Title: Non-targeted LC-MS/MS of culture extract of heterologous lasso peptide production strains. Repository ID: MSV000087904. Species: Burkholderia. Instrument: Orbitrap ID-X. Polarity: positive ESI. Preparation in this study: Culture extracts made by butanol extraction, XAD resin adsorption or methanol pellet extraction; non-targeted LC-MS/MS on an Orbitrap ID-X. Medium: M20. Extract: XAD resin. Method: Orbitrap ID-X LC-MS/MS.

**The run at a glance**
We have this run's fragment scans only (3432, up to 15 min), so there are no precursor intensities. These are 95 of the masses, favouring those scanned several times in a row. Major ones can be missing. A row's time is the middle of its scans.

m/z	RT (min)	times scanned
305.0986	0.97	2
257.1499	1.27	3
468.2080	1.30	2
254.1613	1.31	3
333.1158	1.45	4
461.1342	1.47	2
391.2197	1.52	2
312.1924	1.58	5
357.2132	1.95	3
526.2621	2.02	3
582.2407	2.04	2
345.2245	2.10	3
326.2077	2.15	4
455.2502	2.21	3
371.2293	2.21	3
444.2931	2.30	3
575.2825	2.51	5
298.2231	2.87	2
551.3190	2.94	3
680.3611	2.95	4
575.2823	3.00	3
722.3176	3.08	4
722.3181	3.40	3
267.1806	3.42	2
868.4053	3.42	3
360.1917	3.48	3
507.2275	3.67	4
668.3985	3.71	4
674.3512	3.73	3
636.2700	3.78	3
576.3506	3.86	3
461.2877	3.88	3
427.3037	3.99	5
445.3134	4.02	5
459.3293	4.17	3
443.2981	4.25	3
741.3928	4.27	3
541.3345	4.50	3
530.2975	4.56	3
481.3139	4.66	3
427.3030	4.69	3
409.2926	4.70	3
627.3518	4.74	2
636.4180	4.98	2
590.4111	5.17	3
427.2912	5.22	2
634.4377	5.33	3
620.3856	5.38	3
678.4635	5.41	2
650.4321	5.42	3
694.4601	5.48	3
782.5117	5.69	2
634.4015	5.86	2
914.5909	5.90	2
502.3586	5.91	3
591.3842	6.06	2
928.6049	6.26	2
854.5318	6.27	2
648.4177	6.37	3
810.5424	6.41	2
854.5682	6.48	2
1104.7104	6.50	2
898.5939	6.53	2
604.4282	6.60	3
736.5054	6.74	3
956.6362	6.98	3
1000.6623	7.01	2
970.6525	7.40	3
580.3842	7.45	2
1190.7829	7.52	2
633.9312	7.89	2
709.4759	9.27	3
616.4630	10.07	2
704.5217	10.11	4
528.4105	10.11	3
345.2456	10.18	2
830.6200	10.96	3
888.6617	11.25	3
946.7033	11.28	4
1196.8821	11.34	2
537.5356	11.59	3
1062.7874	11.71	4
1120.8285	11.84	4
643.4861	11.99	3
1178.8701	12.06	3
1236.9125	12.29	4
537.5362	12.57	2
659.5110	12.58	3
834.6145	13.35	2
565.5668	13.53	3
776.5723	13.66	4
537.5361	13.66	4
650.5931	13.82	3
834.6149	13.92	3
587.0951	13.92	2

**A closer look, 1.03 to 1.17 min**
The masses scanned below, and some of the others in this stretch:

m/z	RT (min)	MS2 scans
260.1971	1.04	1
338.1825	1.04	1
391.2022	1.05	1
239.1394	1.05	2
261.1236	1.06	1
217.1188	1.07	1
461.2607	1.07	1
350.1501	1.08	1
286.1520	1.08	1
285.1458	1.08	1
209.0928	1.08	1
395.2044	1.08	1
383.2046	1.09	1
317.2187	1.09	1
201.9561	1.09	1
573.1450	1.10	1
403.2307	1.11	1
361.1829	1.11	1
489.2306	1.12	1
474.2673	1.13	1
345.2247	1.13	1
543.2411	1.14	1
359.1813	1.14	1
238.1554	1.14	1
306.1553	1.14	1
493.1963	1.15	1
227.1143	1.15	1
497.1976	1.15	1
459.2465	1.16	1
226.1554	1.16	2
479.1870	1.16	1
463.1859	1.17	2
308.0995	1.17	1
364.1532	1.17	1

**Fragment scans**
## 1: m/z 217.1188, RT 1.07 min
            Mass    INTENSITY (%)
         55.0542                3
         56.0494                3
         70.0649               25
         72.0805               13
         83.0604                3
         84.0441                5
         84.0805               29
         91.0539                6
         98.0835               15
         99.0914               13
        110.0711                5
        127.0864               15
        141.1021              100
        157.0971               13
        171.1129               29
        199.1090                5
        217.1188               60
Ion C9H17N2O4+, likely [M+H]+ of C9H16N2O4; structure open.
Assigned peaks:
70.0649: C4H8N+
72.0805: C4H10N+
84.0441: C4H6NO+
84.0805: C5H10N+
91.0539: C7H7+
99.0914: C5H11N2+
127.0864: C6H11N2O+
141.1021: C7H13N2O+
157.0971: C7H13N2O2+
171.1129: C8H15N2O2+
217.1188: C9H17N2O4+ precursor

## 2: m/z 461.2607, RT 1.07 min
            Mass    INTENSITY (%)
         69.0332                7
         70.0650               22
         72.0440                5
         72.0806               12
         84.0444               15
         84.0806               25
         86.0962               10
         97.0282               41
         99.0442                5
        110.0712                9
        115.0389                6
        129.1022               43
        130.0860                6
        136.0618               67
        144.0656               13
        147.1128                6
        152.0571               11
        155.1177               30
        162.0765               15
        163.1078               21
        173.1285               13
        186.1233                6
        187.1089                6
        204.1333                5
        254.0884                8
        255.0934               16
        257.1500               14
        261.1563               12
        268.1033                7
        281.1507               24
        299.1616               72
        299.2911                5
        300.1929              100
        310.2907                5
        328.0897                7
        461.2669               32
Ion formula probably C20H37N4O8+. This spectrum alone may not be enough to confirm it.
Assigned peaks:
69.0332: C4H5O+
70.0650: C4H8N+
72.0440: C3H6NO+
72.0806: C4H10N+
84.0444: C4H6NO+
84.0806: C5H10N+
86.0962: C5H12N+
97.0282: C5H5O2+
99.0442: C5H7O2+
110.0712: C5H8N3+
115.0389: C5H7O3+
129.1022: C6H13N2O+
130.0860: C6H12NO2+
144.0656: C6H10NO3+
147.1128: C6H15N2O2+
152.0571: C7H8N2O2+•
155.1177: C8H15N2O+
162.0765: C6H12NO4+
163.1078: C6H15N2O3+
173.1285: C8H17N2O2+
186.1233: C8H16N3O2+
204.1333: C8H18N3O3+
255.0934: C6H15N4O7+
257.1500: C12H21N2O4+
261.1563: C10H21N4O4+
268.1033: C9H18NO8+
281.1507: C14H21N2O4+
299.1616: C17H21N3O2+•

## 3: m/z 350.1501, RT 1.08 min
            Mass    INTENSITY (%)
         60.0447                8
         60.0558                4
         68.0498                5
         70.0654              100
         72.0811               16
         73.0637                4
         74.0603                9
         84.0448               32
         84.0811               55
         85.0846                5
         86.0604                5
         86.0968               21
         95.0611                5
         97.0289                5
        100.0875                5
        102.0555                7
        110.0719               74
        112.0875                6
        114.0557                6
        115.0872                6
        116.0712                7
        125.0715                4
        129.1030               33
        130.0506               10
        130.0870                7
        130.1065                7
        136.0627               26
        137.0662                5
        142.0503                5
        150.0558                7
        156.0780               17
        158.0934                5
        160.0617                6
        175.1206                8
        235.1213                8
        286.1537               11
Candidate ion formulas, none certain: C20H20N3O3+ 0.81. If right, neutral C20H19N3O3, [M+H]+. Assuming C20H20N3O3+: peaks explained: 150.0558 C8H8NO2+, 142.0503 C6H8NO3+, 130.0870 C6H12NO2+, 130.0506 C5H8NO3+, 129.1030 C6H13N2O+, 125.0715 C6H9N2O+, 116.0712 C5H10NO2+, 115.0872 C5H11N2O+, 114.0557 C5H8NO2+, 112.0875 C5H10N3+, 110.0719 C5H8N3+, 102.0555 C4H8NO2+, 100.0875 C4H10N3+, 97.0289 C5H5O2+, 95.0611 C5H7N2+, 86.0968 C5H12N+, 86.0604 C4H8NO+, 84.0811 C5H10N+, 84.0448 C4H6NO+, 74.0603 C3H8NO+, 72.0811 C4H10N+, 70.0654 C4H8N+, 68.0498 C4H6N+, 60.0447 C2H6NO+. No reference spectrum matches.

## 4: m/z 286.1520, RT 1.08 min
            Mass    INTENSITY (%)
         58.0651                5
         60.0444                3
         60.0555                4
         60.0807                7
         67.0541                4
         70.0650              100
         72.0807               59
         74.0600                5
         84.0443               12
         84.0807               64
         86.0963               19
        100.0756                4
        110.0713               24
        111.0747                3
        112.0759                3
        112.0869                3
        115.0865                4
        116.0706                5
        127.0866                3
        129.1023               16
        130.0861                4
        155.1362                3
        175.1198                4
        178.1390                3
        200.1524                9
Ion C11H20N5O4+, likely [M+H]+ of C11H19N5O4; structure open. Likely class: Carboxylic acids and derivatives. A better scan would help confirm this.
Assigned peaks:
58.0651: C3H8N+
60.0807: C3H10N+
67.0541: C5H7+
70.0650: C4H8N+
72.0807: C4H10N+
74.0600: C3H8NO+
84.0443: C4H6NO+
84.0807: C5H10N+
86.0963: C5H12N+
110.0713: C5H8N3+
116.0706: C5H10NO2+
129.1023: C6H13N2O+
Structure candidates for C11H19N5O4 [M+H]+, most likely first:
NC(N)=NCCCC(NC(=O)C1CCC(=O)N1)C(=O)O: 14%
none of these: 86%

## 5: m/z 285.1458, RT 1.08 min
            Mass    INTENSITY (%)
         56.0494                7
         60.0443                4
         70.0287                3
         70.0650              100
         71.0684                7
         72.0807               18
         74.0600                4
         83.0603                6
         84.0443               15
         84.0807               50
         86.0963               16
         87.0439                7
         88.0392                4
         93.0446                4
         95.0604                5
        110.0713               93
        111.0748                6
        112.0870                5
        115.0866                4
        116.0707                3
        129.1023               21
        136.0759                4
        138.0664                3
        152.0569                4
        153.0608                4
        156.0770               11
Low-mass fragments fit 129.1023 C6H13N2O+, 110.0713 C5H8N3+, 87.0439 C4H7O2+, 86.0963 C5H12N+, 84.0807 C5H10N+, 84.0443 C4H6NO+, 83.0603 C4H7N2+, 72.0807 C4H10N+, 70.0650 C4H8N+, 56.0494 C3H6N+. No formula scored well. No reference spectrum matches.

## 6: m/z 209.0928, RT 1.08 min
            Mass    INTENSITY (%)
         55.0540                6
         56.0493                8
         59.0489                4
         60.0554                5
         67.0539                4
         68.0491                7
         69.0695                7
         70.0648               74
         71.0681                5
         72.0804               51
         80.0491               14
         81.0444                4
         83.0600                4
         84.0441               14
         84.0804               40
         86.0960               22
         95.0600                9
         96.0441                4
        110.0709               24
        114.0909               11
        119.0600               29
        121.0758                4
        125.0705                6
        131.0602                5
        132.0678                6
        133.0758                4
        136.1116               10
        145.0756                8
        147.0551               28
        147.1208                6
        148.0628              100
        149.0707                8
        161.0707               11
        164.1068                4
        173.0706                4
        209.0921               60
Ion formula probably C10H13N2O3+.
Assigned peaks:
55.0540: C4H7+
56.0493: C3H6N+
59.0489: C3H7O+
67.0539: C5H7+
68.0491: C4H6N+
69.0695: C5H9+
70.0648: C4H8N+
72.0804: C4H10N+
80.0491: C5H6N+
83.0600: C4H7N2+
84.0441: C4H6NO+
84.0804: C5H10N+
95.0600: C5H7N2+
96.0441: C5H6NO+
119.0600: C7H7N2+
125.0705: C6H9N2O+
131.0602: C8H7N2+
145.0756: C9H9N2+
147.0551: C8H7N2O+
148.0628: C8H8N2O+•
149.0707: C8H9N2O+
161.0707: C9H9N2O+
209.0921: C10H13N2O3+ precursor

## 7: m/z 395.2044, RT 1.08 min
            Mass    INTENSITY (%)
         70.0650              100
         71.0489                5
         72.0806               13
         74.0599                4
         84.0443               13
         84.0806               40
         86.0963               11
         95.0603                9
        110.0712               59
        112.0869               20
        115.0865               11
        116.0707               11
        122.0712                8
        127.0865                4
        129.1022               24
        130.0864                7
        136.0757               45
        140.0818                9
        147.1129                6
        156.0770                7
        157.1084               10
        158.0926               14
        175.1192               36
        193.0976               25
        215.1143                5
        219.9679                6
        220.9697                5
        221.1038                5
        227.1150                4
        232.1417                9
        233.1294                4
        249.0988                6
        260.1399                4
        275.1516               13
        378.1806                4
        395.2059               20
Low-mass fragments fit 157.1084 C6H13N4O+, 147.1129 C6H15N2O2+, 140.0818 C6H10N3O+, 136.0757 C8H10NO+, 130.0864 C6H12NO2+, 129.1022 C6H13N2O+, 122.0712 C6H8N3+, 116.0707 C5H10NO2+, 115.0865 C5H11N2O+, 112.0869 C5H10N3+, 110.0712 C5H8N3+, 95.0603 C5H7N2+, 86.0963 C5H12N+, 84.0806 C5H10N+, 84.0443 C4H6NO+, 72.0806 C4H10N+, 70.0650 C4H8N+. Candidate ion formulas, none certain: C17H27N6O5+ 0.47. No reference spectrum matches. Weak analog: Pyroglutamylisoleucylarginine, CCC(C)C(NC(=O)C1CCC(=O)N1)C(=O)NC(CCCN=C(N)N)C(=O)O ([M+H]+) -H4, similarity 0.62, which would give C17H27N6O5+.

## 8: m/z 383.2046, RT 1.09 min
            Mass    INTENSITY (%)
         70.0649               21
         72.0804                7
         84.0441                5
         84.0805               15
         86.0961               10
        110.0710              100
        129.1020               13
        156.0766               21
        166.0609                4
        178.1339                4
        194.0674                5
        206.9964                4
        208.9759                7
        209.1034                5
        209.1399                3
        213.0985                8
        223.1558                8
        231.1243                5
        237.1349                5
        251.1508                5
Ion formula probably C16H27N6O5+.
Assigned peaks:
70.0649: C4H8N+
72.0804: C4H10N+
84.0441: C4H6NO+
84.0805: C5H10N+
86.0961: C5H12N+
110.0710: C5H8N3+
129.1020: C6H13N2O+
156.0766: C6H10N3O2+
166.0609: C7H8N3O2+
178.1339: C10H16N3+
194.0674: C7H8N5O2+
209.1034: C9H13N4O2+
213.0985: C8H13N4O3+
223.1558: C11H19N4O+
231.1243: C12H15N4O+
237.1349: C11H17N4O2+
251.1508: C12H19N4O2+

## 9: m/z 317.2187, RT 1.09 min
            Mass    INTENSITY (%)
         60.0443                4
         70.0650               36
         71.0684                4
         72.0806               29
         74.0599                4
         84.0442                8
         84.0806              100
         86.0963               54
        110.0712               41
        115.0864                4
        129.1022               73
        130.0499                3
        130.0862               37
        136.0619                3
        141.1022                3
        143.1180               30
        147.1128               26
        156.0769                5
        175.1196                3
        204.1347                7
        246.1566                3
Ion C14H29N4O4+, likely [M+H]+ of C14H28N4O4; structure open. Likely class: Polypeptides.
Assigned peaks:
70.0650: C4H8N+
72.0806: C4H10N+
84.0442: C4H6NO+
84.0806: C5H10N+
86.0963: C5H12N+
110.0712: C5H8N3+
129.1022: C6H13N2O+
130.0862: C6H12NO2+
143.1180: C7H15N2O+
147.1128: C6H15N2O2+
156.0769: C6H10N3O2+
204.1347: C8H18N3O3+
Structure candidates for C14H28N4O4 [M+H]+, most likely first:
leucylglycyllysine, CC(C)CC(N)C(=O)NCC(=O)NC(CCCCN)C(=O)O: 15%
isoleucylglycyllysine, CCC(C)C(N)C(=O)NCC(=O)NC(CCCCN)C(=O)O: 6%
none of these: 79%

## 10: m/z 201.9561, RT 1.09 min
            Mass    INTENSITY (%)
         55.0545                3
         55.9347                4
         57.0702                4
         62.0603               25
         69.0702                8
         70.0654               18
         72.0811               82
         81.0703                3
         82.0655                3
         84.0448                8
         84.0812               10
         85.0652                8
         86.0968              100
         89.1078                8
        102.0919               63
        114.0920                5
Reads as inorganic or metal-containing ion. A better scan would help confirm this.

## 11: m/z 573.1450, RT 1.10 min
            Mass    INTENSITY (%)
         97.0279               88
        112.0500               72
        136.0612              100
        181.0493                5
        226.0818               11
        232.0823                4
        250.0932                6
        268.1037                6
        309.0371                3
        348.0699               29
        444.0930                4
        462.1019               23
Tentatively Nc1ccn(C2OC(CO)C(O)C2OP(=O)(O)OCC2OC(n3cnc4c(N)ncnc43)C(O)C2O)c(=O)n1 or a related isomer (C19H25N8O11P, [M+H]+). Likely class: Pyrimidine nucleotides.
Assigned peaks:
97.0279: C5H5O2+
112.0500: C4H6N3O+

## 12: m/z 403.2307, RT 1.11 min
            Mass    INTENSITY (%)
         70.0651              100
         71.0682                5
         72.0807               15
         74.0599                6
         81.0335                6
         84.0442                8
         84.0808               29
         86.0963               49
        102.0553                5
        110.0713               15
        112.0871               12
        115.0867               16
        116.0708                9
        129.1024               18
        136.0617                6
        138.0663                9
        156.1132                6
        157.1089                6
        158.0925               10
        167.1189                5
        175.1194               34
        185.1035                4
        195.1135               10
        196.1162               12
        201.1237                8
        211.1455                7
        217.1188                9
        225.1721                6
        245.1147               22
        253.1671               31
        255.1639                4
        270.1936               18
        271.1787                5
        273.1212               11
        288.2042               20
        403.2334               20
Tentatively aspartylleucylarginine, CC(C)CC(NC(=O)C(N)CC(=O)O)C(=O)NC(CCCN=C(N)N)C(=O)O or a related isomer (C16H30N6O6, [M+H]+). Likely class: Polypeptides.
Assigned peaks:
70.0651: C4H8N+
72.0807: C4H10N+
74.0599: C3H8NO+
81.0335: C5H5O+
84.0442: C4H6NO+
84.0808: C5H10N+
86.0963: C5H12N+
102.0553: C4H8NO2+
110.0713: C5H8N3+
112.0871: C5H10N3+
115.0867: C5H11N2O+
116.0708: C5H10NO2+
129.1024: C6H13N2O+
136.0617: C5H6N5+
138.0663: C6H8N3O+
156.1132: C7H14N3O+
157.1089: C6H13N4O+
158.0925: C6H12N3O2+
175.1194: C6H15N4O2+
185.1035: C7H13N4O2+
195.1135: C10H15N2O2+
201.1237: C9H17N2O3+
245.1147: C13H15N3O2+•
403.2334: C16H31N6O6+ precursor
Structure candidates for C16H30N6O6 [M+H]+, most likely first:
aspartylleucylarginine, CC(C)CC(NC(=O)C(N)CC(=O)O)C(=O)NC(CCCN=C(N)N)C(=O)O: 14%
Asp-Ile-Arg, CCC(C)C(NC(=O)C(N)CC(=O)O)C(=O)NC(CCCN=C(N)N)C(=O)O: 10%
none of these: 76%

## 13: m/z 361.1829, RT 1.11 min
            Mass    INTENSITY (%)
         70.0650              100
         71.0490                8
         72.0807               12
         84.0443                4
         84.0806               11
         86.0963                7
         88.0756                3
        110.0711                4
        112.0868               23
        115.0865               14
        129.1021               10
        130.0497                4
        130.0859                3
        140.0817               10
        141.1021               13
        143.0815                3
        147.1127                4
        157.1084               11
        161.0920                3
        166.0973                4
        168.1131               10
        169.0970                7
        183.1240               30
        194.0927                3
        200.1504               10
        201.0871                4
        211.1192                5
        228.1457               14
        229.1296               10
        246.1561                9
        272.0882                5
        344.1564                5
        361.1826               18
Elutes with scan 9, and together they fit one molecule, C14H28N4O4, as [M+H]+ there and [M+2Na-H]+ here. Going by this scan only: Tentatively Arg-Ala-Asp, CC(NC(=O)C(N)CCCN=C(N)N)C(=O)NC(CC(=O)O)C(=O)O or a related isomer (C13H24N6O6, [M+H]+). Likely class: Polypeptides.
Assigned peaks:
70.0650: C4H8N+
71.0490: C4H7O+
72.0807: C4H10N+
84.0443: C4H6NO+
84.0806: C5H10N+
86.0963: C5H12N+
112.0868: C5H10N3+
115.0865: C5H11N2O+
129.1021: C6H13N2O+
140.0817: C6H10N3O+
141.1021: C7H13N2O+
157.1084: C6H13N4O+
168.1131: C8H14N3O+
169.0970: C8H13N2O2+
183.1240: C8H15N4O+
200.1504: C8H18N5O+
211.1192: C9H15N4O2+
228.1457: C9H18N5O2+
229.1296: C9H17N4O3+
246.1561: C9H20N5O3+
272.0882: C10H14N3O6+
344.1564: C13H22N5O6+
361.1826: C13H25N6O6+ precursor

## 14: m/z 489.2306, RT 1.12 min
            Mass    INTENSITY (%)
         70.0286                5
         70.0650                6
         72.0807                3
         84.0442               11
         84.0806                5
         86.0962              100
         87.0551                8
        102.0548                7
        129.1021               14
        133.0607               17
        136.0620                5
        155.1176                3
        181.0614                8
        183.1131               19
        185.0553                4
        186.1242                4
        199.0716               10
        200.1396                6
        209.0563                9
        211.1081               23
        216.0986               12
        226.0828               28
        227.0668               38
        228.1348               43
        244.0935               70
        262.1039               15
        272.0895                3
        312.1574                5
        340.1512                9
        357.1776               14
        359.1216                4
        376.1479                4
Ion C19H33N6O9+, likely [M+H]+ of C19H32N6O9; structure open. Likely class: Polypeptides.
Assigned peaks:
70.0286: C3H4NO+
70.0650: C4H8N+
84.0442: C4H6NO+
84.0806: C5H10N+
86.0962: C5H12N+
87.0551: C3H7N2O+
102.0548: C4H8NO2+
129.1021: C6H13N2O+
133.0607: C4H9N2O3+
136.0620: C5H6N5+
181.0614: C8H9N2O3+
183.1131: C9H15N2O2+
186.1242: C8H16N3O2+
199.0716: C8H11N2O4+
200.1396: C9H18N3O2+
211.1081: C10H15N2O3+
216.0986: C8H14N3O4+
226.0828: C9H12N3O4+
228.1348: C10H18N3O3+
244.0935: C9H14N3O5+
262.1039: C9H16N3O6+
340.1512: C15H22N3O6+
357.1776: C15H25N4O6+
Structure candidates for C19H32N6O9 [M+H]+, most likely first:
CC(C)CC(N)C(=O)NC(CC(N)=O)C(=O)NC(CCC(=O)O)C(=O)NC(CC(N)=O)C(=O)O (in silico): 10%
CCC(C)C(N)C(=O)NC(CC(N)=O)C(=O)NC(CCC(=O)O)C(=O)NC(CC(N)=O)C(=O)O (in silico): 4%
none of these: 86%

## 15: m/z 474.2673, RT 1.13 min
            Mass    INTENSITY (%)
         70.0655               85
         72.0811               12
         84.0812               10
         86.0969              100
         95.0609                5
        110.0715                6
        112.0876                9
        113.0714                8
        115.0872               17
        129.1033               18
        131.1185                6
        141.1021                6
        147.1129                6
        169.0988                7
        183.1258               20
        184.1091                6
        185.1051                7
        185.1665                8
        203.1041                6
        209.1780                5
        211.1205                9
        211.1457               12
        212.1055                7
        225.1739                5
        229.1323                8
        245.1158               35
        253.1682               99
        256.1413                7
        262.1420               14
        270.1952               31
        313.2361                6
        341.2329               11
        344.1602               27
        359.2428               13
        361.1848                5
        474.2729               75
Low-mass fragments fit 147.1129 C6H15N2O2+, 141.1021 C7H13N2O+, 131.1185 C6H15N2O+, 115.0872 C5H11N2O+, 113.0714 C5H9N2O+, 95.0609 C5H7N2+, 86.0969 C5H12N+, 84.0812 C5H10N+, 72.0811 C4H10N+, 70.0655 C4H8N+. No formula scored well. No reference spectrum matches.

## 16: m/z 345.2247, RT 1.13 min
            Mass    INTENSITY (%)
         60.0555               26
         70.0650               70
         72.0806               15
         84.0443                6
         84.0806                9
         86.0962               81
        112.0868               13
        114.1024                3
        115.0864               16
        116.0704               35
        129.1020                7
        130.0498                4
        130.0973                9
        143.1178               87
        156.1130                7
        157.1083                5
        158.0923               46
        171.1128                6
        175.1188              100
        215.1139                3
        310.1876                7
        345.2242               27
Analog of leucylisoleucylarginine (CCC(C)C(NC(=O)C(N)CC(C)C)C(=O)NC(CCCN=C(N)N)C(=O)O); mass difference -56.0626, -C4H8. So [M+H]+ of C14H28N6O4. The scaffold is a hypothesis.
Assigned peaks:
70.0650: C4H8N+
72.0806: C4H10N+
84.0443: C4H6NO+
84.0806: C5H10N+
86.0962: C5H12N+
112.0868: C5H10N3+
115.0864: C5H11N2O+
116.0704: C5H10NO2+
129.1020: C6H13N2O+
130.0498: C5H8NO3+
130.0973: C5H12N3O+
143.1178: C7H15N2O+
156.1130: C7H14N3O+
157.1083: C6H13N4O+
158.0923: C6H12N3O2+
171.1128: C8H15N2O2+
175.1188: C6H15N4O2+
215.1139: C8H15N4O3+
310.1876: C14H24N5O3+
345.2242: C14H29N6O4+ precursor

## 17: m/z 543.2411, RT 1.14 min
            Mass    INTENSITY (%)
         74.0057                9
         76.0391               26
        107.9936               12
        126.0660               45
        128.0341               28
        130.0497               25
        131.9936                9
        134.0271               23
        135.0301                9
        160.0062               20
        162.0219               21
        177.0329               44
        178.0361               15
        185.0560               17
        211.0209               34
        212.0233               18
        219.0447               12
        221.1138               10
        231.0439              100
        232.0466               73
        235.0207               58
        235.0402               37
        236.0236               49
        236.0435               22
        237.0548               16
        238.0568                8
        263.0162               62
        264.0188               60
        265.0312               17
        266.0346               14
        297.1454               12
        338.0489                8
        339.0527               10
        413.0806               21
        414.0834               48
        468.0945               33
Ion C22H35N6O10+, likely [M+H]+ of C22H34N6O10; structure open. A better scan would help confirm this.
Assigned peaks:
76.0391: C2H6NO2+
107.9936: CH2NO5+
126.0660: C5H8N3O+
128.0341: C5H6NO3+
130.0497: C5H8NO3+
131.9936: C3H2NO5+
232.0466: C9H6N5O3+
235.0402: C3H11N2O10+
237.0548: C15H9O3+
339.0527: C7H11N6O10+
413.0806: C14H15N5O10+•

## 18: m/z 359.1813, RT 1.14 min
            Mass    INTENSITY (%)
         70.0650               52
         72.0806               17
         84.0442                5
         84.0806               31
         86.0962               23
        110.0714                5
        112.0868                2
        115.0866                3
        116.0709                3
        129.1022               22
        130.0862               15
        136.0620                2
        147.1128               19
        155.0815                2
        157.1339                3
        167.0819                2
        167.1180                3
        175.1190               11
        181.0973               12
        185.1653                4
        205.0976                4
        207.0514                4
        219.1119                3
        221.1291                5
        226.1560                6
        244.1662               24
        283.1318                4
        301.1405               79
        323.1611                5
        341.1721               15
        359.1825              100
Level 4: C16H26N2O7 | [M+H]+.
Assigned peaks:
70.0650: C4H8N+
72.0806: C4H10N+
84.0442: C4H6NO+
84.0806: C5H10N+
86.0962: C5H12N+
129.1022: C6H13N2O+
130.0862: C6H12NO2+
147.1128: C6H15N2O2+
157.1339: C8H17N2O+
181.0973: C9H13N2O2+
185.1653: C10H21N2O+
221.1291: C12H17N2O2+
301.1405: C13H21N2O6+
323.1611: C16H23N2O5+
341.1721: C16H25N2O6+
359.1825: C16H27N2O7+ precursor

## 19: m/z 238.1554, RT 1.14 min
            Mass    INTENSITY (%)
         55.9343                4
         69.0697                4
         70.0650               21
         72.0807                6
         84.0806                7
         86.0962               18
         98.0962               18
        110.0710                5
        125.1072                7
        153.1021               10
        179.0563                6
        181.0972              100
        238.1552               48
Ion formula probably C12H20N3O2+.
Assigned peaks:
69.0697: C5H9+
70.0650: C4H8N+
72.0807: C4H10N+
84.0806: C5H10N+
86.0962: C5H12N+
98.0962: C6H12N+
110.0710: C5H8N3+
125.1072: C7H13N2+
153.1021: C8H13N2O+
181.0972: C9H13N2O2+
238.1552: C12H20N3O2+ precursor

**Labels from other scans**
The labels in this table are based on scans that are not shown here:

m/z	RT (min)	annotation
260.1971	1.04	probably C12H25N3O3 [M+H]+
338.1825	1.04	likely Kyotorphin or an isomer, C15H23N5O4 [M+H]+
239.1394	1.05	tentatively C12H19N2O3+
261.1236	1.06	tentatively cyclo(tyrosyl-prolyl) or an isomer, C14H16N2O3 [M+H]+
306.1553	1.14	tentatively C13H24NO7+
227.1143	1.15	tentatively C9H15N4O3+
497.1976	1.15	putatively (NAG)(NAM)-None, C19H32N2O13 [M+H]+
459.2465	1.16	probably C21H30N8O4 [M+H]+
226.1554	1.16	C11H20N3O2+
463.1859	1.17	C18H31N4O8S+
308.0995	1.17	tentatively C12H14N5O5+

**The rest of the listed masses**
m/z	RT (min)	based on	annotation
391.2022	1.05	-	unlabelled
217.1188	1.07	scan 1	probably C9H16N2O4 [M+H]+
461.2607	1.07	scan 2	tentatively C20H37N4O8+
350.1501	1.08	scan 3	unlabelled
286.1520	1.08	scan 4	probably C11H19N5O4 [M+H]+
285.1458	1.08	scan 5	unlabelled
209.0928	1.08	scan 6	tentatively C10H13N2O3+
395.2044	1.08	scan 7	unlabelled
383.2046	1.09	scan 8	tentatively C16H27N6O5+
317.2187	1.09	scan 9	probably C14H28N4O4 [M+H]+
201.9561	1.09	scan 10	probably an inorganic or metal-containing ion
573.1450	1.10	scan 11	tentatively Nc1ccn(C2OC(CO)C(O)C2OP(=O)(O)OCC2OC(n3cnc4c(N)ncnc43)C(O)C2O)c(=O)n1 or an isomer, C19H25N8O11P [M+H]+
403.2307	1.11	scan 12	tentatively aspartylleucylarginine or an isomer, C16H30N6O6 [M+H]+
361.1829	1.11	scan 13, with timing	tentatively Arg-Ala-Asp or an isomer, C13H24N6O6 [M+H]+, though it may just be [M+2Na-H]+ of the molecule that gives 317.2187 (C14H28N4O4)
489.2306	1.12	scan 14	probably C19H32N6O9 [M+H]+
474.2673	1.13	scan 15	unlabelled
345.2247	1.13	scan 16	probably C14H28N6O4 [M+H]+
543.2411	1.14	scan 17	probably C22H34N6O10 [M+H]+
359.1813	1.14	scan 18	probably C16H26N2O7 [M+H]+
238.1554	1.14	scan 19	tentatively C12H20N3O2+
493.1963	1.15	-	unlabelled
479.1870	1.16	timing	probably [M+H-H2O]+ of the molecule that gives 497.1976 (putatively (NAG)(NAM)-None)
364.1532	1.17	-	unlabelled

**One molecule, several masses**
- At 1.15 min, 2 masses probably come from one molecule, putatively (NAG)(NAM)-None (C19H32N2O13): 497.1976 [M+H]+ and 479.1870 [M+H-H2O]+.